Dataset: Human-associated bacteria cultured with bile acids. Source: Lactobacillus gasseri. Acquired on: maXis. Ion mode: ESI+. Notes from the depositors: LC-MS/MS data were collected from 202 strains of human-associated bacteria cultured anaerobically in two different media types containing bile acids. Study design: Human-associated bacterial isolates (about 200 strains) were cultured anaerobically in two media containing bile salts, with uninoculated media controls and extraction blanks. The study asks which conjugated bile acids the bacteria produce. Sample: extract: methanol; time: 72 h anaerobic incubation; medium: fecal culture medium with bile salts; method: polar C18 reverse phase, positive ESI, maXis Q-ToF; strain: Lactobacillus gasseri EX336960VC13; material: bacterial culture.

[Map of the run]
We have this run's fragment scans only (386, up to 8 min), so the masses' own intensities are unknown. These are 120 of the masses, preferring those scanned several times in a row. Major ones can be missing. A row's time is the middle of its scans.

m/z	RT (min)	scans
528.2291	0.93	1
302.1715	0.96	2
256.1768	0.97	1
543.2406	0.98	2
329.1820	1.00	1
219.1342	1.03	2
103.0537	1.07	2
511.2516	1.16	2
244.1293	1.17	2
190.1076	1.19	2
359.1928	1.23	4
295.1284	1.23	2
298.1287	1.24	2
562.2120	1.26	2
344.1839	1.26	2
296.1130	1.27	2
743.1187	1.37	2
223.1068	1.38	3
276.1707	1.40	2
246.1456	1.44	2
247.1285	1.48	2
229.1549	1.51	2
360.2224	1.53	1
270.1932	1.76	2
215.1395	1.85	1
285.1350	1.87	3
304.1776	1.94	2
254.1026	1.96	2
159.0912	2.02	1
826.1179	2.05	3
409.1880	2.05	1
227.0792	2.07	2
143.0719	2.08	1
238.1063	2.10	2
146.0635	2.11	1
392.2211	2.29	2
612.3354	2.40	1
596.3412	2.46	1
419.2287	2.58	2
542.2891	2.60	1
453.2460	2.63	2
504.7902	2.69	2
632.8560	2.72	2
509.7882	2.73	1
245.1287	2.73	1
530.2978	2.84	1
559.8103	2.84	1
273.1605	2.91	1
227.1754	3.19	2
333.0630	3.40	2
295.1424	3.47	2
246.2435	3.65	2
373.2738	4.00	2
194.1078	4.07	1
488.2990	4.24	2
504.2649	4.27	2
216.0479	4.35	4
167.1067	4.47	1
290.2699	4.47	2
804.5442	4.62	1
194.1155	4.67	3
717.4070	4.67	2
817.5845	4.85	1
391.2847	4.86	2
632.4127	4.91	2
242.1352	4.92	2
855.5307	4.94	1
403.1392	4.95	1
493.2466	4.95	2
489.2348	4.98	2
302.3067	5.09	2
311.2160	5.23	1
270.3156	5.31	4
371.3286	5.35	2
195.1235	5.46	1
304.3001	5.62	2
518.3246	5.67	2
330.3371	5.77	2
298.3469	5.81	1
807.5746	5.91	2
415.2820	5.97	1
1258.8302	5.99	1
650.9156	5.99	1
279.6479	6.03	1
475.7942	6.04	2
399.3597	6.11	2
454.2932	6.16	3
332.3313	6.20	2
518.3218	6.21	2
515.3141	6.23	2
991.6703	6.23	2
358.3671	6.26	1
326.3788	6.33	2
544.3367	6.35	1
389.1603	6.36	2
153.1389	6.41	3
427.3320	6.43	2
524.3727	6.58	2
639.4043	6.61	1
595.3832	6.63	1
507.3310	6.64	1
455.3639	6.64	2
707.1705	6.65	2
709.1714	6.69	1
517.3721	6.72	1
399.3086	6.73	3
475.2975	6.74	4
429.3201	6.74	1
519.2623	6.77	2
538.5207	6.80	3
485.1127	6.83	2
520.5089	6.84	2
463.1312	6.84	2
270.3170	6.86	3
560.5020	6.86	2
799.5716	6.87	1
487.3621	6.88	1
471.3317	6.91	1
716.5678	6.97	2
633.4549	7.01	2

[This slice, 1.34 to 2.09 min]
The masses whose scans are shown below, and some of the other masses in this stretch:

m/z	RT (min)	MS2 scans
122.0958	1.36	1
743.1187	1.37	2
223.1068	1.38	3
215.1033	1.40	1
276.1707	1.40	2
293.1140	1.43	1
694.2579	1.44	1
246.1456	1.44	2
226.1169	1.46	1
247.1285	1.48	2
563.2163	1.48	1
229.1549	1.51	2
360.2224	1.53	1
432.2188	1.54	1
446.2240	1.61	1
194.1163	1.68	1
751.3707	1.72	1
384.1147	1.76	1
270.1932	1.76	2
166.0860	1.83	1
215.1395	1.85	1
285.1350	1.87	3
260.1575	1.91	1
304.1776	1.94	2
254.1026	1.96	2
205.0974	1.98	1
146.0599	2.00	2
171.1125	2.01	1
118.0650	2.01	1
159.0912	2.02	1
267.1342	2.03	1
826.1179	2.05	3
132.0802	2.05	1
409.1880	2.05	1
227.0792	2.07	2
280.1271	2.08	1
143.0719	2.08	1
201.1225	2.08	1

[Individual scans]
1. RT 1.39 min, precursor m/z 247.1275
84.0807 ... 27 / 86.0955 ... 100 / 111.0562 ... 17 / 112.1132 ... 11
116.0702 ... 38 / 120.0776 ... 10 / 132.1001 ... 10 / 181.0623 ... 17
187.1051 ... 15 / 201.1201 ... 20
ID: Best ion formula, uncertain: C10H19N2O5+. A better scan would help confirm this. (p = 0.79).
Fragment ions:
m/z 84.0807 C5H10N+
m/z 86.0955 C5H12N+
m/z 111.0562 C5H7N2O+
m/z 116.0702 C5H10NO2+
Ranked candidates for C10H18N2O5 [M+H]+:
aspartylleucine, CC(C)CC(NC(=O)C(N)CC(=O)O)C(=O)O (0.11)
Asp-Ile, CCC(C)C(NC(=O)C(N)CC(=O)O)C(=O)O (0.04)
Leu-Asp, CC(C)CC(N)C(=O)NC(CC(=O)O)C(=O)O (0.03)
other (0.82)

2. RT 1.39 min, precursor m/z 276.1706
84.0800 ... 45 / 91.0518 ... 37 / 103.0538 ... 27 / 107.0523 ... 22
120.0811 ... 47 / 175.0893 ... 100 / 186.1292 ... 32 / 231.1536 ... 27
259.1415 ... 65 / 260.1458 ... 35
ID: Best ion formula, uncertain: C15H22N3O2+. Much of the strong signal is not assigned to this ion.

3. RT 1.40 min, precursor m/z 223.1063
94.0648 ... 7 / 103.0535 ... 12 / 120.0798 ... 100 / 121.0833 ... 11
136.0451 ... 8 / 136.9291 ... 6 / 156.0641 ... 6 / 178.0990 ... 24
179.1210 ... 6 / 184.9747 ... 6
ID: Ion C11H15N2O3+, likely [M+H]+ of C11H14N2O3; structure open. A better scan would help confirm this. (p = 0.89).
Fragment ions:
m/z 94.0648 C6H8N+
m/z 103.0535 C8H7+
m/z 120.0798 C8H10N+

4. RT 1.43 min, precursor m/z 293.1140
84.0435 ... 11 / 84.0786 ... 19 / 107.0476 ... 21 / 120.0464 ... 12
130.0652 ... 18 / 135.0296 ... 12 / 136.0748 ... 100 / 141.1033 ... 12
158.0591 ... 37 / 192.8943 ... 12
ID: Best ion formula, uncertain: C14H17N2O5+. (p = 0.56). Class: Carboxylic acids and derivatives.
Fragment ions:
m/z 84.0435 C4H6NO+
m/z 130.0652 C9H8N+
m/z 135.0296 C4H7O5+
m/z 136.0748 C8H10NO+
m/z 158.0591 C10H8NO+
Ranked candidates for C14H18N2O6 [M+H-H2O]+:
tyrosylglutamic acid, NC(Cc1ccc(O)cc1)C(=O)NC(CCC(=O)O)C(=O)O (0.15)
alpha-Glutamyl-Tyrosine, NC(CCC(=O)O)C(=O)NC(Cc1ccc(O)cc1)C(=O)O (0.03)
other (0.82)

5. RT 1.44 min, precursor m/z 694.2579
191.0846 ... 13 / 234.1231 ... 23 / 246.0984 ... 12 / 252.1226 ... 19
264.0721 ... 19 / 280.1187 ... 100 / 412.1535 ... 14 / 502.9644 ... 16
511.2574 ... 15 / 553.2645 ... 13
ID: Best ion formula, uncertain: C29H44NO18+. A better scan would help confirm this. (p = 0.78).
Fragment ions:
m/z 191.0846 C15H11+
m/z 246.0984 C10H16NO6+
m/z 252.1226 C13H18NO4+
m/z 264.0721 C9H14NO8+
m/z 280.1187 C14H18NO5+
m/z 553.2645 C28H41O11+

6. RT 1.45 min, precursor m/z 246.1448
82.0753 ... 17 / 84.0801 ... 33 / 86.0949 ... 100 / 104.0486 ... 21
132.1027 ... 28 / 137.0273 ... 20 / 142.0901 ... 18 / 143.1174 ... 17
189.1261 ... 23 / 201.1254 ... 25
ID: The ion is C10H20N3O4+. A better scan would help confirm this. Much of the strong signal is not assigned to this ion.

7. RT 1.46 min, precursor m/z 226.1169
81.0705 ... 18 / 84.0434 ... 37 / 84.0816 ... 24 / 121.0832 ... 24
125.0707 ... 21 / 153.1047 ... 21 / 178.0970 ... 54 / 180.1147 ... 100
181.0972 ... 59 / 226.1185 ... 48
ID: Low-mass fragments fit 84.0816 C5H10N+, 84.0434 C4H6NO+. Possible markers: 84.0816 (lysine or pipecolate immonium), 84.0434 (glutamate or glutamine fragment). Formula: undetermined. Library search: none.

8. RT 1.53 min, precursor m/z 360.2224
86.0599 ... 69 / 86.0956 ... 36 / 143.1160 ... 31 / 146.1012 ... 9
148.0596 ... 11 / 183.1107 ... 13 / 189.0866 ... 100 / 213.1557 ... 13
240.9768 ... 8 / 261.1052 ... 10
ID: Low-mass fragments fit 86.0956 C5H12N+, 86.0599 C4H8NO+. Possible markers: 86.0956 (leucine or isoleucine immonium). Formula: undetermined. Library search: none.

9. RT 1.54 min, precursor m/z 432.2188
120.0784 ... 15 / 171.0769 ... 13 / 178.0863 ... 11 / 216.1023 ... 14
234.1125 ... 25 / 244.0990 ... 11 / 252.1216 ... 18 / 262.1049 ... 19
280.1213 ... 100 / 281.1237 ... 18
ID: Formula: undetermined. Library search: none.

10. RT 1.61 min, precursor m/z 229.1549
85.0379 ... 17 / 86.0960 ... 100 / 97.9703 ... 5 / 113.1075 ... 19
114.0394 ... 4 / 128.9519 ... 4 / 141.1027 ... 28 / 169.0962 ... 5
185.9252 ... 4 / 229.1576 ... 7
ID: The ion is C11H21N2O3+. A better scan would help confirm this. (p = 0.93).
Fragment ions:
m/z 86.0960 C5H12N+
m/z 113.1075 C6H13N2+
m/z 141.1027 C7H13N2O+ loss of C4H8O2
m/z 169.0962 C8H13N2O2+ loss of C3H8O

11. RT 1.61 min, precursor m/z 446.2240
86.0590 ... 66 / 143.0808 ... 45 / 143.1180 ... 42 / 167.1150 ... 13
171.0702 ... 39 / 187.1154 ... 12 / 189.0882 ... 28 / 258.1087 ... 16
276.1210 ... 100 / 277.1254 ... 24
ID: Ion C18H32N5O8+, likely [M+H]+ of C18H31N5O8; structure open. A better scan would help confirm this. (p = 0.90).
Fragment ions:
m/z 143.0808 C6H11N2O2+
m/z 143.1180 C7H15N2O+
m/z 258.1087 C10H16N3O5+

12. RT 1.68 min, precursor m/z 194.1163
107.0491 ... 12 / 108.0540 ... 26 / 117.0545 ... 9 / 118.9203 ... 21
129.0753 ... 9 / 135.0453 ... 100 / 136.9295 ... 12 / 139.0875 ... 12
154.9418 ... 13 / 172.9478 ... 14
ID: The ion is C11H16NO2+. A better scan would help confirm this.

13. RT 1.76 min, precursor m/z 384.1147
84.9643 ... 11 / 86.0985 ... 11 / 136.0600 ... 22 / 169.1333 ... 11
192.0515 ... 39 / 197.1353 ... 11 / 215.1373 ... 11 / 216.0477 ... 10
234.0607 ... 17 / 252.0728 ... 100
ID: [M+H]+ of C14H17N5O8, probably S-N6-succinyladenosine, O=C(O)CC(Nc1ncnc2c1ncn2C1OC(CO)C(O)C1O)C(=O)O. (p = 0.78). Class: Purine nucleosides.
Fragment ions:
m/z 136.0600 C4H10NO4+
m/z 192.0515 C7H6N5O2+
m/z 216.0477 C6H8N4O5+•
m/z 252.0728 C9H10N5O4+ (piece *n1cnc2c(NC(CC(=O)O)C(=O)O)ncnc21)
Ranked candidates for C14H17N5O8 [M+H]+:
S-N6-succinyladenosine, O=C(O)CC(Nc1ncnc2c1ncn2C1OC(CO)C(O)C1O)C(=O)O (0.78)
other (0.22)

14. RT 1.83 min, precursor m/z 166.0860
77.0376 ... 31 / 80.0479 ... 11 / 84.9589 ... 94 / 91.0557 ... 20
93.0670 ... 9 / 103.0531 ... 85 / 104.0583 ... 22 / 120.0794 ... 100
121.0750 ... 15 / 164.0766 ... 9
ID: The ion is C9H12NO2+. A better scan would help confirm this.

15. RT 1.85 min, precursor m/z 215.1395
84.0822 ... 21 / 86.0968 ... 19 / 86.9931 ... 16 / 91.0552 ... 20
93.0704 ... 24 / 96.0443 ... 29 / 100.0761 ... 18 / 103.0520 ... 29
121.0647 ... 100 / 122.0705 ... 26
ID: Best ion formula, uncertain: C10H19N2O3+.

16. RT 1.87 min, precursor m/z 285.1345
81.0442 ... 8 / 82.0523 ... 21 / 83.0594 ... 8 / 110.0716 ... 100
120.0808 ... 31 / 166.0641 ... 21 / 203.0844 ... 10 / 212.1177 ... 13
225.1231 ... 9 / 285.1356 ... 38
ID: Tentatively CYCLO(-HIS-PHE), O=C1NC(Cc2cnc[nH]2)C(=O)NC1Cc1ccccc1 or a related isomer (C15H16N4O2, [M+H]+). (p = 0.50). Class: Carboxylic acids and derivatives.
Fragment ions:
m/z 81.0442 C4H5N2+
m/z 83.0594 C4H7N2+
m/z 110.0716 C5H8N3+
m/z 120.0808 C8H10N+
m/z 166.0641 C12H8N+
m/z 212.1177 C13H14N3+ loss of C2H3NO2
m/z 285.1356 C15H17N4O2+ (precursor)
Ranked candidates for C15H16N4O2 [M+H]+:
CYCLO(-HIS-PHE), O=C1NC(Cc2cnc[nH]2)C(=O)NC1Cc1ccccc1 (0.40)
other (0.60)

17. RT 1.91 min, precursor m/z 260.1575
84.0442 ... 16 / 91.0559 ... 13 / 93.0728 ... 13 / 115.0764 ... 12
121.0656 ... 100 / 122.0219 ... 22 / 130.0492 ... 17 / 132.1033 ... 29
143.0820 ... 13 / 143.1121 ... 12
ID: Formula: undetermined. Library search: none.

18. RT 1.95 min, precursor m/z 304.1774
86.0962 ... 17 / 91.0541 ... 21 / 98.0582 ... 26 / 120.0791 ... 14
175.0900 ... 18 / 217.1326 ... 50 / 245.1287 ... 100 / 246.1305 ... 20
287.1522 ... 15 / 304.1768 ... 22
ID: [M+H]+ of C15H21N5O2; probably N=C(N)NCCCC1NC(=O)C(Cc2ccccc2)NC1=O or a near isomer. (p = 0.72). Class: Carboxylic acids and derivatives.
Fragment ions:
m/z 86.0962 C5H12N+
m/z 91.0541 C7H7+
m/z 217.1326 C13H17N2O+ loss of C2H5N3O
m/z 245.1287 C14H17N2O2+ loss of CH5N3
m/z 304.1768 C15H22N5O2+ (precursor)

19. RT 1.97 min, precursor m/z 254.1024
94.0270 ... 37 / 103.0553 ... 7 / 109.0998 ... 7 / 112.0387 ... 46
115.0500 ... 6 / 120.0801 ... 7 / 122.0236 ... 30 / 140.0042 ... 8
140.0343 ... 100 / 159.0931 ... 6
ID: Ion C12H16NO5+, likely [M+H]+ of C12H15NO5; structure open. (p = 0.87).
Fragment ions:
m/z 112.0387 C5H6NO2+
m/z 120.0801 C8H10N+
m/z 122.0236 C6H4NO2+
m/z 140.0343 C6H6NO3+

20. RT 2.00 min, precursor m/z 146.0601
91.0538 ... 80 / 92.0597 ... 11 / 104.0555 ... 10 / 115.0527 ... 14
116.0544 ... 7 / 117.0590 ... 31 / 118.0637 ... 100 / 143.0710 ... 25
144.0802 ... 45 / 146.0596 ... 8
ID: The ion is C9H8NO+. A better scan would help confirm this.

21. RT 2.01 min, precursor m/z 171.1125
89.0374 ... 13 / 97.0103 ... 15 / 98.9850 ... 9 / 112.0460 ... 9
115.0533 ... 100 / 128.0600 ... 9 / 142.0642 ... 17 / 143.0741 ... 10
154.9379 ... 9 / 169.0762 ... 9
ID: Ion C8H15N2O2+, likely [M+H]+ of C8H14N2O2; structure open. Much of the strong signal is not assigned to this ion.

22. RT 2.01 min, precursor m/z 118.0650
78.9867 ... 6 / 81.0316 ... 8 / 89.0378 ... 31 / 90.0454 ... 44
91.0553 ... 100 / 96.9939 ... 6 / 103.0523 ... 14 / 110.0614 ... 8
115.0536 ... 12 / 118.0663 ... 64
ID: The ion is C8H8N+. A better scan would help confirm this.

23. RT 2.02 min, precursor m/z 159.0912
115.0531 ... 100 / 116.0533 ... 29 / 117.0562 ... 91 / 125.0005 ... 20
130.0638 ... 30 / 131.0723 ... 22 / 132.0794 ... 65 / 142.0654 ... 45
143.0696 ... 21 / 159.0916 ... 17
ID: The ion is C10H11N2+. A better scan would help confirm this.

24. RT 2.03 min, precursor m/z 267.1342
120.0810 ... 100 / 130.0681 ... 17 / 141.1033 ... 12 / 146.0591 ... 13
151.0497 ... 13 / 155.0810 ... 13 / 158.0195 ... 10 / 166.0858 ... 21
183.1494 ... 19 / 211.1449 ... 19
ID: Best ion formula, uncertain: C13H19N2O4+. (p = 0.54).
Fragment ions:
m/z 120.0810 C8H10N+
m/z 146.0591 C9H8NO+
m/z 151.0497 C7H7N2O2+
m/z 155.0810 C7H11N2O2+
m/z 166.0858 C9H12NO2+
m/z 183.1494 C10H19N2O+ loss of C3O3
m/z 211.1449 C11H19N2O2+ loss of C2O2

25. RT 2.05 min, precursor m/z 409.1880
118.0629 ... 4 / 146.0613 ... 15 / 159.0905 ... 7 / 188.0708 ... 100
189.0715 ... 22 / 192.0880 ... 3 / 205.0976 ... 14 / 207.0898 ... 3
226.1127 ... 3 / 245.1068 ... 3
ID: Ion C22H25N4O4+, likely [M+H]+ of C22H24N4O4; structure open. A better scan would help confirm this. (p = 0.89).
Fragment ions:
m/z 188.0708 C11H10NO2+
m/z 205.0976 C11H13N2O2+
Ranked candidates for C22H24N4O4 [M+H]+:
NCC(=O)NC(Cc1ccccc1)C(=O)NC(Cc1c[nH]c2ccccc12)C(=O)O (0.10)
other (0.90)

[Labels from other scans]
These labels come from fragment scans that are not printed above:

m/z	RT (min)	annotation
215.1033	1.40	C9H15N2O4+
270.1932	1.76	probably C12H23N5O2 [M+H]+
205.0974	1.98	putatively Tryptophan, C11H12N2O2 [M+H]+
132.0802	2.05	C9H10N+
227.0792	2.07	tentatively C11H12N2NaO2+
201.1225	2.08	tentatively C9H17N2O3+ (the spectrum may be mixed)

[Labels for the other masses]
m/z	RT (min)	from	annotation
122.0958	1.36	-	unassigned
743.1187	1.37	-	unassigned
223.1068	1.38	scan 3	probably C11H14N2O3 [M+H]+
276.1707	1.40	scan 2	tentatively C15H22N3O2+ (the spectrum may be mixed)
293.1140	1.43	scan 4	tentatively C14H17N2O5+
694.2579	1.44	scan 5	tentatively C29H44NO18+
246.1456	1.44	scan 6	probably C10H20N3O4+ (the spectrum may be mixed)
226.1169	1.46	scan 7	unassigned
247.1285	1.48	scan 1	tentatively C10H19N2O5+
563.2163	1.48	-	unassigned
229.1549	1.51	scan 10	probably C11H21N2O3+
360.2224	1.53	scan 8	unassigned
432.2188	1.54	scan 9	unassigned
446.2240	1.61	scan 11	probably C18H31N5O8 [M+H]+
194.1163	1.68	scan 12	probably C11H16NO2+
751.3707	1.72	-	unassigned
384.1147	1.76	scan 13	likely S-N6-succinyladenosine, C14H17N5O8 [M+H]+
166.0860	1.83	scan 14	probably C9H12NO2+
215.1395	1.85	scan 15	tentatively C10H19N2O3+
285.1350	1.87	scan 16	tentatively CYCLO(-HIS-PHE) or an isomer, C15H16N4O2 [M+H]+
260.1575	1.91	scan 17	unassigned
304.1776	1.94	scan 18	likely N=C(N)NCCCC1NC(=O)C(Cc2ccccc2)NC1=O or an isomer, C15H21N5O2 [M+H]+
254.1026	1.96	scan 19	probably C12H15NO5 [M+H]+
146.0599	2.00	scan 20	probably C9H8NO+
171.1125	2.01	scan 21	probably C8H14N2O2 [M+H]+ (the spectrum may be mixed)
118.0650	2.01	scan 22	probably C8H8N+
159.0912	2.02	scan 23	probably C10H11N2+
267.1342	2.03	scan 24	tentatively C13H19N2O4+
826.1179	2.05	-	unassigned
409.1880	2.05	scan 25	probably C22H24N4O4 [M+H]+
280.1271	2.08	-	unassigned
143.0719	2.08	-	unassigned